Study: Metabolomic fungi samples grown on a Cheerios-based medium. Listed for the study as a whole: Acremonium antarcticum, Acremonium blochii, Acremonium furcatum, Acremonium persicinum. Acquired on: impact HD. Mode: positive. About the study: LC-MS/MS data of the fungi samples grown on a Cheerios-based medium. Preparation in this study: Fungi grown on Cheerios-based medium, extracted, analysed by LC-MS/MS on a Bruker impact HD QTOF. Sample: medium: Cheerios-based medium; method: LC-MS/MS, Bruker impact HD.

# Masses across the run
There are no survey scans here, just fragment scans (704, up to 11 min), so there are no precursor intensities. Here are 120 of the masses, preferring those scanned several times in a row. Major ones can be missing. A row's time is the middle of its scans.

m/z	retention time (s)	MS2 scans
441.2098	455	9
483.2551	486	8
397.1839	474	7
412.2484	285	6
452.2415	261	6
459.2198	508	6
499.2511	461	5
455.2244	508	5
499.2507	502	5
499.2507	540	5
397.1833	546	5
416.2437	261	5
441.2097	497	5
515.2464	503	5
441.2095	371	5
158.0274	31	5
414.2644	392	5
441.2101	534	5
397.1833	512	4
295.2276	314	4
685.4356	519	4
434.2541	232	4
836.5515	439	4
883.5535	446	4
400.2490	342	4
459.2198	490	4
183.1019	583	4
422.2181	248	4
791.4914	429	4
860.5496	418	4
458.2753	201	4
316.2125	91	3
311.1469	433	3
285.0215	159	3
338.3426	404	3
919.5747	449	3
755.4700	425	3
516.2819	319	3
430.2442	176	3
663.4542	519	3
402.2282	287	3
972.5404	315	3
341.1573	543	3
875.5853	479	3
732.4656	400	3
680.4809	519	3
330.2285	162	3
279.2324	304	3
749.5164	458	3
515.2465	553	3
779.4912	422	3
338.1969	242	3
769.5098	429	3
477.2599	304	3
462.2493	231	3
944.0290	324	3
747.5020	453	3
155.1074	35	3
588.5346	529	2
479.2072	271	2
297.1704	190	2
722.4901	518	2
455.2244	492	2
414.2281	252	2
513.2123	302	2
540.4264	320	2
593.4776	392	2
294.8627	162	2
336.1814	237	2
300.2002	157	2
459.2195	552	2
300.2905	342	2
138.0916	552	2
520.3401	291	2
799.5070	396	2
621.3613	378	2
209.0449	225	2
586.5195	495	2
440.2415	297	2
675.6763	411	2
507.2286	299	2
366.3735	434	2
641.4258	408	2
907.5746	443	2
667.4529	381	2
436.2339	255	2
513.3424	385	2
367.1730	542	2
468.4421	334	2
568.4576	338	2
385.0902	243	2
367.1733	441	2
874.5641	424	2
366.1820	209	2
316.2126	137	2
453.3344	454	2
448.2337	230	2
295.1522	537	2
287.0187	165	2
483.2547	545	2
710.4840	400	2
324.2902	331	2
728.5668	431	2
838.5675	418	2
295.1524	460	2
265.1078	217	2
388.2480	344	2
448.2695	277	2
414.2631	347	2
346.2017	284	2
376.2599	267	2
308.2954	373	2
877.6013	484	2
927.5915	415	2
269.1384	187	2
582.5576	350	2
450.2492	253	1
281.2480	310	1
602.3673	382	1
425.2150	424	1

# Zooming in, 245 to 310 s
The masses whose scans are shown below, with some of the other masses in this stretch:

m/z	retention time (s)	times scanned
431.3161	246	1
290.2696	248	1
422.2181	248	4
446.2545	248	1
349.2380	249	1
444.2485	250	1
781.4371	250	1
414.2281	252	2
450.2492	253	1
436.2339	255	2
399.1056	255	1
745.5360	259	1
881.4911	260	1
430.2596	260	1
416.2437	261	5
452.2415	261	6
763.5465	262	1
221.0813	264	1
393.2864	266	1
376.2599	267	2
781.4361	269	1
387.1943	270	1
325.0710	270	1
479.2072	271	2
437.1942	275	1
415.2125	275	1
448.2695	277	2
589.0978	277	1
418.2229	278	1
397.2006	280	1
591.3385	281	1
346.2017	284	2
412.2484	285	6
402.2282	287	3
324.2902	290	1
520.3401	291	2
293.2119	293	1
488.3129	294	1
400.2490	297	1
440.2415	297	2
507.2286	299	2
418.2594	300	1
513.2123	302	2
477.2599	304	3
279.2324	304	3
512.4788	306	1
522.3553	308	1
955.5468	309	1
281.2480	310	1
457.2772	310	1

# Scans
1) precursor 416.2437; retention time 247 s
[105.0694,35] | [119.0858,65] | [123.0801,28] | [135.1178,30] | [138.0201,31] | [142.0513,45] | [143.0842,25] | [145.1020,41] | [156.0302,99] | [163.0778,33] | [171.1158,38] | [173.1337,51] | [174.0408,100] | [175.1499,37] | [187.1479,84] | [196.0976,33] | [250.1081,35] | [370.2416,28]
Best ion formula, uncertain: C24H34NO5+.
Peak formulas, by exact mass: 105.0694 C8H9+; 119.0858 C9H11+; 135.1178 C10H15+; 145.1020 C11H13+; 156.0302 C6H6NO4+; 173.1337 C13H17+; 174.0408 C6H8NO5+; 187.1479 C14H19+; 196.0976 C10H14NO3+; 250.1081 C13H16NO4+

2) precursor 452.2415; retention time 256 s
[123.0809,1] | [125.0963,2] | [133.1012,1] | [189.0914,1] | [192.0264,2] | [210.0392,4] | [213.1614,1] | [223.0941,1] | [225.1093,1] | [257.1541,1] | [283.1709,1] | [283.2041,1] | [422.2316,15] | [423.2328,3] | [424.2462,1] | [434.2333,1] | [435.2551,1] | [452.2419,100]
Best ion formula, uncertain: C25H35NNaO5+.
Peak formulas, by exact mass: 125.0963 C8H13O+; 133.1012 C10H13+; 189.0914 C12H13O2+; 192.0264 C7H7NNaO4+; 223.0941 C10H16NaO4+; 257.1541 C17H21O2+; 283.1709 C19H23O2+; 283.2041 C18H28NaO+; 422.2316 C24H33NNaO4+ loss of CH2O; 424.2462 C24H35NNaO4+ loss of CO; 452.2419 C25H35NNaO5+ precursor

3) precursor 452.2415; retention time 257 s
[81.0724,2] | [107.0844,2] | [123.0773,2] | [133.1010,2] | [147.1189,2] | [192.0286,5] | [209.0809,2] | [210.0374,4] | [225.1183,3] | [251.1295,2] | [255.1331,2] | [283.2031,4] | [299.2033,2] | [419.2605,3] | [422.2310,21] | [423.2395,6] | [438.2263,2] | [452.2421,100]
Best ion formula, uncertain: C25H35NNaO5+.
Peak formulas, by exact mass: 133.1010 C10H13+; 209.0809 C11H13O4+; 210.0374 C7H9NNaO5+; 283.2031 C18H28NaO+; 422.2310 C24H33NNaO4+ loss of CH2O; 423.2395 C24H34NNaO4+•; 438.2263 C24H33NNaO5+ loss of CH2; 452.2421 C25H35NNaO5+ precursor

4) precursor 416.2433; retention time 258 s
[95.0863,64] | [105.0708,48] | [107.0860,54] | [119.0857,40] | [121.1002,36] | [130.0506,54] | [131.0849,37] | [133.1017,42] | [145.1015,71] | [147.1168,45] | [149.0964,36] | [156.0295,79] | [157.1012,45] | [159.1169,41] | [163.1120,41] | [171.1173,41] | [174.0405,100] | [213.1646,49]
Likely formula C24H33NO5 ([M+H]+, ion C24H34NO5+).
Peak formulas, by exact mass: 95.0863 C7H11+; 105.0708 C8H9+; 107.0860 C8H11+; 119.0857 C9H11+; 130.0506 C5H8NO3+; 131.0849 C10H11+; 133.1017 C10H13+; 145.1015 C11H13+; 147.1168 C11H15+; 149.0964 C10H13O+; 156.0295 C6H6NO4+; 157.1012 C12H13+; 159.1169 C12H15+; 163.1120 C11H15O+; 171.1173 C13H15+; 174.0405 C6H8NO5+; 213.1646 C16H21+

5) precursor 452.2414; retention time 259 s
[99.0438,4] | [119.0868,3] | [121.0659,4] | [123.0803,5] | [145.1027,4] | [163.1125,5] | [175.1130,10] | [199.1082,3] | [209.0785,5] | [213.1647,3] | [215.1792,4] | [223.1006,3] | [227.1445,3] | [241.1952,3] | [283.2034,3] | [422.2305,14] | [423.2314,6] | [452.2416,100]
Best ion formula, uncertain: C25H35NNaO5+. This scan alone may not settle the call.
Peak formulas, by exact mass: 99.0438 C5H7O2+; 121.0659 C8H9O+; 163.1125 C11H15O+; 175.1130 C12H15O+; 209.0785 C9H14NaO4+; 213.1647 C16H21+; 215.1792 C16H23+; 223.1006 C15H13NO+•; 227.1445 C16H19O+; 241.1952 C18H25+; 283.2034 C18H28NaO+; 422.2305 C24H33NNaO4+ loss of CH2O; 452.2416 C25H35NNaO5+ precursor

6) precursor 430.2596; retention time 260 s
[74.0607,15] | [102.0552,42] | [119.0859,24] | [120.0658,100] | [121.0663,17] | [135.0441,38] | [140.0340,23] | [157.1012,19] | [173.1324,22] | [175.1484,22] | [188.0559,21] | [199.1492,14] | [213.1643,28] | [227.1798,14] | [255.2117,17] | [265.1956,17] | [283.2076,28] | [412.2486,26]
The ion is C25H36NO5+.
Peak formulas, by exact mass: 74.0607 C3H8NO+; 102.0552 C4H8NO2+; 119.0859 C9H11+; 120.0658 C4H10NO3+; 135.0441 C8H7O2+; 140.0340 C6H6NO3+; 157.1012 C12H13+; 173.1324 C13H17+; 175.1484 C13H19+; 188.0559 C7H10NO5+; 199.1492 C15H19+; 213.1643 C16H21+; 227.1798 C17H23+; 255.2117 C19H27+; 265.1956 C20H25+; 412.2486 C25H34NO4+ loss of H2O

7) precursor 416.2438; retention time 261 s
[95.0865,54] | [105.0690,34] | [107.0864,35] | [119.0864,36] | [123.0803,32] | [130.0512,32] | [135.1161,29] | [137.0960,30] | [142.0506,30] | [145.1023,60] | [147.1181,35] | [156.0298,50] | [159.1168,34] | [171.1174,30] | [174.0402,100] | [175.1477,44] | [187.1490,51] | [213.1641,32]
Likely formula C24H33NO5 ([M+H]+, ion C24H34NO5+).
Peak formulas, by exact mass: 95.0865 C7H11+; 107.0864 C8H11+; 119.0864 C9H11+; 137.0960 C9H13O+; 142.0506 C6H8NO3+; 145.1023 C11H13+; 147.1181 C11H15+; 156.0298 C6H6NO4+; 159.1168 C12H15+; 171.1174 C13H15+; 174.0402 C6H8NO5+; 175.1477 C13H19+; 187.1490 C14H19+; 213.1641 C16H21+

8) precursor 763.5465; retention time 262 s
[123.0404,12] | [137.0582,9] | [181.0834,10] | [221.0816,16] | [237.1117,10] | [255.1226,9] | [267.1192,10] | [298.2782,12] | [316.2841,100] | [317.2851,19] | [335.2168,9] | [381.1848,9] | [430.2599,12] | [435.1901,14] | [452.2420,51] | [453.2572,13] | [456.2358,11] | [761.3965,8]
Unknown.

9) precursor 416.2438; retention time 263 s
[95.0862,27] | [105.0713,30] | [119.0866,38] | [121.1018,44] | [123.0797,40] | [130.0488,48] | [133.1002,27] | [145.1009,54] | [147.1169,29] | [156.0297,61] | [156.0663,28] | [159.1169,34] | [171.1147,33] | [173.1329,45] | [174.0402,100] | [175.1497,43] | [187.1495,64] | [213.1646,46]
Likely formula C24H33NO5 ([M+H]+, ion C24H34NO5+).
Peak formulas, by exact mass: 95.0862 C7H11+; 119.0866 C9H11+; 121.1018 C9H13+; 145.1009 C11H13+; 147.1169 C11H15+; 156.0297 C6H6NO4+; 156.0663 C7H10NO3+; 159.1169 C12H15+; 173.1329 C13H17+; 174.0402 C6H8NO5+; 187.1495 C14H19+; 213.1646 C16H21+

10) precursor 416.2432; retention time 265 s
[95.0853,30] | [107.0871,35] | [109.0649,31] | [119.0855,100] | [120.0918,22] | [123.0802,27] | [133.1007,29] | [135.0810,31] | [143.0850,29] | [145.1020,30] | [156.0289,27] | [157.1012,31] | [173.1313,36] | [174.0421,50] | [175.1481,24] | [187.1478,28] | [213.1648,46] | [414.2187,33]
Likely formula C24H33NO5 ([M+H]+, ion C24H34NO5+). This scan alone may not settle the call.
Peak formulas, by exact mass: 95.0853 C7H11+; 109.0649 C7H9O+; 119.0855 C9H11+; 133.1007 C10H13+; 135.0810 C9H11O+; 143.0850 C11H11+; 145.1020 C11H13+; 156.0289 C6H6NO4+; 157.1012 C12H13+; 175.1481 C13H19+; 187.1478 C14H19+; 213.1648 C16H21+

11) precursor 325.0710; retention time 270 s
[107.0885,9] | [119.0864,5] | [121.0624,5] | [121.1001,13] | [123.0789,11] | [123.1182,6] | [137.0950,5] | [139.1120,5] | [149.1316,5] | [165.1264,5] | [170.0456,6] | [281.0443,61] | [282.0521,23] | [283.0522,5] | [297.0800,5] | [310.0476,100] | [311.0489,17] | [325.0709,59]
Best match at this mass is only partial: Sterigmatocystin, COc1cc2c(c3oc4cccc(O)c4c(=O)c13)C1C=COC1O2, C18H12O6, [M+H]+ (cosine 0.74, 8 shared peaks). Low-mass fragments fit 170.0456 C7H8NO4+.

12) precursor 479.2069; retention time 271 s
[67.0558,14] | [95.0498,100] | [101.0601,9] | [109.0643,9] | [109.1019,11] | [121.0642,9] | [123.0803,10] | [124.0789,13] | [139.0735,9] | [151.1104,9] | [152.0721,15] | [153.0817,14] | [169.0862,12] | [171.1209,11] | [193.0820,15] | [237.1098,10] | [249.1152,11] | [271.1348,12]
Best ion formula, uncertain: C28H31O7+. This scan alone may not settle the call.
Possible structures for C28H32O8 [M+H-H2O]+ (probability): bisorbibutenolide, CC=CC=CC(=O)C1C(C2(C)OC(=O)C(C)=C2O)C2C(=C(O)C=CC=CC)C(=O)C1(C)C(=O)C2(C)O (0.12); other (0.88)
Peak formulas, by exact mass: 95.0498 C6H7O+; 101.0601 C5H9O2+; 109.0643 C7H9O+; 109.1019 C8H13+; 121.0642 C8H9O+; 169.0862 C9H13O3+

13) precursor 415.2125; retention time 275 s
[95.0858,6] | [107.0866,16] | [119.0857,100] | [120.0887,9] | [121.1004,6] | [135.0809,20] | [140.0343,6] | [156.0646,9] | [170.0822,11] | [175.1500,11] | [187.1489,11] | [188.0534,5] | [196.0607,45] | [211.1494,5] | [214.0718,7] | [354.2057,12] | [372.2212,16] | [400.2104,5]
The ion is C24H31O6+.
Peak formulas, by exact mass: 95.0858 C7H11+; 107.0866 C8H11+; 119.0857 C9H11+; 135.0809 C9H11O+; 187.1489 C14H19+; 211.1494 C16H19+

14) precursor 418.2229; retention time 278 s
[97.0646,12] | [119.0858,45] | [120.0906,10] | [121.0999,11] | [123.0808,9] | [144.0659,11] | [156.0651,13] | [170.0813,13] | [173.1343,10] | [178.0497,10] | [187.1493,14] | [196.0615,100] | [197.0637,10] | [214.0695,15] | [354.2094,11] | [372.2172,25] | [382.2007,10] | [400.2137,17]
The ion is C23H32NO6+.
Peak formulas, by exact mass: 97.0646 C6H9O+; 119.0858 C9H11+; 144.0659 C6H10NO3+; 156.0651 C7H10NO3+; 170.0813 C8H12NO3+; 178.0497 C9H8NO3+; 187.1493 C14H19+; 196.0615 C9H10NO4+; 372.2172 C22H30NO4+ loss of CH2O2; 400.2137 C23H30NO5+ loss of H2O

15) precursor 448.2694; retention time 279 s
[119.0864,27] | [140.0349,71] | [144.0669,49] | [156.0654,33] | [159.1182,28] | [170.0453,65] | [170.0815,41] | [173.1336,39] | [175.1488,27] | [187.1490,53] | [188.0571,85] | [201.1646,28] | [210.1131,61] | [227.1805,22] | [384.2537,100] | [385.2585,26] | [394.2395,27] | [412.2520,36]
Best ion formula, uncertain: C25H38NO6+.
Possible structures for C25H37NO6 [M+H]+ (probability): CC1=CC2CC(C)CCC2C(C)(C(O)=C2C(=O)C(CO)N(C)C2=O)C1C=CC(O)C(C)O (0.21); other (0.79)
Peak formulas, by exact mass: 119.0864 C9H11+; 140.0349 C6H6NO3+; 156.0654 C7H10NO3+; 159.1182 C12H15+; 170.0453 C7H8NO4+; 170.0815 C8H12NO3+; 173.1336 C13H17+; 175.1488 C13H19+; 187.1490 C14H19+; 201.1646 C15H21+; 210.1131 C11H16NO3+; 227.1805 C17H23+; 384.2537 C24H34NO3+ loss of CH2O2 + H2O; 394.2395 C25H32NO3+ loss of 3 H2O

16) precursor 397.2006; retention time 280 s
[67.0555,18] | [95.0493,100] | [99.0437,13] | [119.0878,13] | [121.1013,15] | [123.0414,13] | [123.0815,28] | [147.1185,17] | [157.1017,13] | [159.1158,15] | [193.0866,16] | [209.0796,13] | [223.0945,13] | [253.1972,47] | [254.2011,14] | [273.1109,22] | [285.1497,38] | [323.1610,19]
Best ion formula, uncertain: C24H29O5+. This scan alone may not settle the call.
Peak formulas, by exact mass: 95.0493 C6H7O+; 99.0437 C5H7O2+; 121.1013 C9H13+; 157.1017 C12H13+; 193.0866 C11H13O3+; 285.1497 C18H21O3+

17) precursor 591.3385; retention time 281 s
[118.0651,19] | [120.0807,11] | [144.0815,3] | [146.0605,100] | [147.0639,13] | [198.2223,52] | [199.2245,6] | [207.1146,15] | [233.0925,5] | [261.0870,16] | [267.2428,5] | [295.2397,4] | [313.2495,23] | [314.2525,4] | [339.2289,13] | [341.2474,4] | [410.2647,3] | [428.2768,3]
Low-mass fragments fit 120.0807 C8H10N+, 118.0651 C8H8N+.

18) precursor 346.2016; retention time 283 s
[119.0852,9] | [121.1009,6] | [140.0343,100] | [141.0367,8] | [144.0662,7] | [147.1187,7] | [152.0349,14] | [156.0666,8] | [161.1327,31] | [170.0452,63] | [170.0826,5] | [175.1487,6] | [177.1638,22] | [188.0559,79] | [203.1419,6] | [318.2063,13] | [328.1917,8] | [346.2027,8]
The ion is C20H28NO4+.
Peak formulas, by exact mass: 119.0852 C9H11+; 121.1009 C9H13+; 140.0343 C6H6NO3+; 144.0662 C6H10NO3+; 152.0349 C7H6NO3+; 156.0666 C7H10NO3+; 161.1327 C12H17+; 170.0452 C7H8NO4+; 175.1487 C13H19+; 177.1638 C13H21+; 318.2063 C19H28NO3+ loss of CO; 328.1917 C20H26NO3+ loss of H2O; 346.2027 C20H28NO4+ precursor

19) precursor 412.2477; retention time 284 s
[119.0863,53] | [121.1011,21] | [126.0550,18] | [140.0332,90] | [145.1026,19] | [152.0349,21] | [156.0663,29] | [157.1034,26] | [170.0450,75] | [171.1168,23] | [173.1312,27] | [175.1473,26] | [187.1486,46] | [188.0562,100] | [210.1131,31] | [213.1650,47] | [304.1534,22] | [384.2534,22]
Best ion formula, uncertain: C25H34NO4+.
Peak formulas, by exact mass: 119.0863 C9H11+; 121.1011 C9H13+; 126.0550 C6H8NO2+; 152.0349 C7H6NO3+; 156.0663 C7H10NO3+; 170.0450 C7H8NO4+; 171.1168 C13H15+; 187.1486 C14H19+; 210.1131 C11H16NO3+; 213.1650 C16H21+; 384.2534 C24H34NO3+ loss of CO

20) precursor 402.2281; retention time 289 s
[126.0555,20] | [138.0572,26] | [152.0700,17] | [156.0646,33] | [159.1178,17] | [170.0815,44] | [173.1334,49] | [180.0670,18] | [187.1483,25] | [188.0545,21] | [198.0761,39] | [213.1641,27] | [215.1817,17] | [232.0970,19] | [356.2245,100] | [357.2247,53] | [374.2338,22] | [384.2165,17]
Likely formula C23H31NO5 ([M+H]+, ion C23H32NO5+).

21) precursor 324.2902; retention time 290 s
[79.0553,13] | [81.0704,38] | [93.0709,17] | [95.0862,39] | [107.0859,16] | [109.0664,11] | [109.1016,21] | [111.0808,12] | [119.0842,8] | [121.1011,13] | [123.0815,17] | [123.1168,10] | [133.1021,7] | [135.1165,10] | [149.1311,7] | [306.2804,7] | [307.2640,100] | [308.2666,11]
The ion is C20H38NO2+.
Peak formulas, by exact mass: 79.0553 C6H7+; 81.0704 C6H9+; 93.0709 C7H9+; 95.0862 C7H11+; 107.0859 C8H11+; 109.1016 C8H13+; 111.0808 C7H11O+; 121.1011 C9H13+; 123.1168 C9H15+; 133.1021 C10H13+; 135.1165 C10H15+; 306.2804 C20H36NO+ loss of H2O; 307.2640 C20H35O2+ loss of NH3

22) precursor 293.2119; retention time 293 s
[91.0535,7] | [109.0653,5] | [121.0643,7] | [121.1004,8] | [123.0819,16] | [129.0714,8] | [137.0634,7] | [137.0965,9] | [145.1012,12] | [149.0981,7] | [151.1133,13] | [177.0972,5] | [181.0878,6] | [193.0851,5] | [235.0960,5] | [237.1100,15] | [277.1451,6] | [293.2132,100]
Best ion formula, uncertain: C18H29O3+.

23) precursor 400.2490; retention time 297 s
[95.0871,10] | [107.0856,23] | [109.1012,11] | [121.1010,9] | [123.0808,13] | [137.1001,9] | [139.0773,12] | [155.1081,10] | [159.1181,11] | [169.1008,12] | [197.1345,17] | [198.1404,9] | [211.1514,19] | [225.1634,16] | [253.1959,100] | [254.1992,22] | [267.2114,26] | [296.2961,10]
Low-mass fragments fit 109.1012 C8H13+, 107.0856 C8H11+.

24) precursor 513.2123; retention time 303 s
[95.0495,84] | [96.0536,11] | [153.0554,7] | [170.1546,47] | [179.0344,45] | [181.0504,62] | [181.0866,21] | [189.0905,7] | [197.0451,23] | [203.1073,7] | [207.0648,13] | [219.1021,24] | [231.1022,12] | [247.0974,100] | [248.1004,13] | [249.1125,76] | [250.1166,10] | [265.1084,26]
The ion is C28H33O9+.
Possible structures for C28H32O9 [M+H]+ (probability): Bisvertinolone, CC=CC=CC(=O)C1=C(O)C2(C)C3C(C(=O)C=CC=CC)=C(O)C(C)=C(O)C3(C)OC2(O)C(C)(O)C1=O (0.29); other (0.71)
Peak formulas, by exact mass: 95.0495 C6H7O+; 153.0554 C8H9O3+; 179.0344 C9H7O4+; 181.0504 C9H9O4+; 181.0866 C10H13O3+; 189.0905 C12H13O2+; 197.0451 C9H9O5+; 203.1073 C13H15O2+; 207.0648 C11H11O4+; 219.1021 C13H15O3+; 231.1022 C14H15O3+; 247.0974 C14H15O4+; 249.1125 C14H17O4+; 265.1084 C14H17O5+

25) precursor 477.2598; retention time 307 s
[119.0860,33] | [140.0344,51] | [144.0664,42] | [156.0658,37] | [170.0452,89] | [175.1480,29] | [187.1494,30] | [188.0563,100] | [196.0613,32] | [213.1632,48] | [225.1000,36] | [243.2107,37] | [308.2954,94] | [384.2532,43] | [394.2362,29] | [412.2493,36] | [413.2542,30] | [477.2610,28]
Low-mass fragments fit 170.0452 C7H8NO4+, 156.0658 C7H10NO3+, 140.0344 C6H6NO3+, 119.0860 C9H11+.

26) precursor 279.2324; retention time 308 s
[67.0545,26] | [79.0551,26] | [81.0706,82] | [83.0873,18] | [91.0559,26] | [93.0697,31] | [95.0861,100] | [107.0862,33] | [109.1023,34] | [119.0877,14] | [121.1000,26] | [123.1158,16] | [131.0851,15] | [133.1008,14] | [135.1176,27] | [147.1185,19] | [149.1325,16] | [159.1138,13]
The ion is C18H31O2+.
Peak formulas, by exact mass: 67.0545 C5H7+; 79.0551 C6H7+; 81.0706 C6H9+; 93.0697 C7H9+; 95.0861 C7H11+; 107.0862 C8H11+; 109.1023 C8H13+; 131.0851 C10H11+; 133.1008 C10H13+; 135.1176 C10H15+; 149.1325 C11H17+

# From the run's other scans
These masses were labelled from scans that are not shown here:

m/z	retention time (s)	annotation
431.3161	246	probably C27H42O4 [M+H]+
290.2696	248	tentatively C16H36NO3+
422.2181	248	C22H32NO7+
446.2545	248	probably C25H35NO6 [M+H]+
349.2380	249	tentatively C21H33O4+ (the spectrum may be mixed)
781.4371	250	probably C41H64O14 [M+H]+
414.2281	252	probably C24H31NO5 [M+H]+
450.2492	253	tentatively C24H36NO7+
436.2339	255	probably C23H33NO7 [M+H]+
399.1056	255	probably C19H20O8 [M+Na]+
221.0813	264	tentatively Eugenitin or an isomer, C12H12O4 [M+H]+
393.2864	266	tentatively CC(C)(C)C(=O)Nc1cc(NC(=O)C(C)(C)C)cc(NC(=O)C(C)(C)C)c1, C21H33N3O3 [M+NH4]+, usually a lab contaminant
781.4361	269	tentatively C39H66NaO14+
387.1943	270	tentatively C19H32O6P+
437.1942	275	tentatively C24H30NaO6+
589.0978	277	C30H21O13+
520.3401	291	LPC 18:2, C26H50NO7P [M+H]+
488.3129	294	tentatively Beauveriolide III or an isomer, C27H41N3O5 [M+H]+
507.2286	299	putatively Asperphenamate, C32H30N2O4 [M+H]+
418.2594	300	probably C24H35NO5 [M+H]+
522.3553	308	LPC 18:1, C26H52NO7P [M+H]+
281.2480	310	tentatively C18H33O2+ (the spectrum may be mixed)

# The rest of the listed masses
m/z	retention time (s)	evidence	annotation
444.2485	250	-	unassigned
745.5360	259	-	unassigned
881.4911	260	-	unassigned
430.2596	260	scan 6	C25H36NO5+
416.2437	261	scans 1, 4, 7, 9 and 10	probably C24H33NO5 [M+H]+
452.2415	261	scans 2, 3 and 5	tentatively C25H35NNaO5+
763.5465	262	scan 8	unassigned
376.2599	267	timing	probably [M+H]+ of the molecule that gives 393.2864 (C21H33N3O3), usually a lab contaminant
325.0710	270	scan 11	unassigned
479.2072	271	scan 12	tentatively C28H31O7+
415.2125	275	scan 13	C24H31O6+
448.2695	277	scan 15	tentatively C25H38NO6+
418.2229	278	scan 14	C23H32NO6+
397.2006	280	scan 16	tentatively C24H29O5+
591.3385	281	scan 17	unassigned
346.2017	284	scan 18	C20H28NO4+
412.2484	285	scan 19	tentatively C25H34NO4+
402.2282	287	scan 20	probably C23H31NO5 [M+H]+
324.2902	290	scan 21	C20H38NO2+
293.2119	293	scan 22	tentatively C18H29O3+
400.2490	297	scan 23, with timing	probably [M+H-H2O]+ of the molecule that gives 418.2594 (C24H35NO5)
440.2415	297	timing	probably [M+Na]+ of the molecule that gives 418.2594 (C24H35NO5)
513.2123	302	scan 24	C28H33O9+
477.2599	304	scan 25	unassigned
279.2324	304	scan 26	C18H31O2+
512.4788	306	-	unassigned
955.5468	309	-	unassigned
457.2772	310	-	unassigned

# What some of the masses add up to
- At 266 s, 2 masses probably come from one molecule, tentatively CC(C)(C)C(=O)Nc1cc(NC(=O)C(C)(C)C)cc(NC(=O)C(C)(C)C)c1 (C21H33N3O3), usually a lab contaminant: 393.2864 [M+NH4]+ and 376.2599 [M+H]+.
- At 300 s, 3 masses probably come from one molecule, C24H35NO5: 418.2594 [M+H]+, 440.2415 [M+Na]+ and 400.2490 [M+H-H2O]+.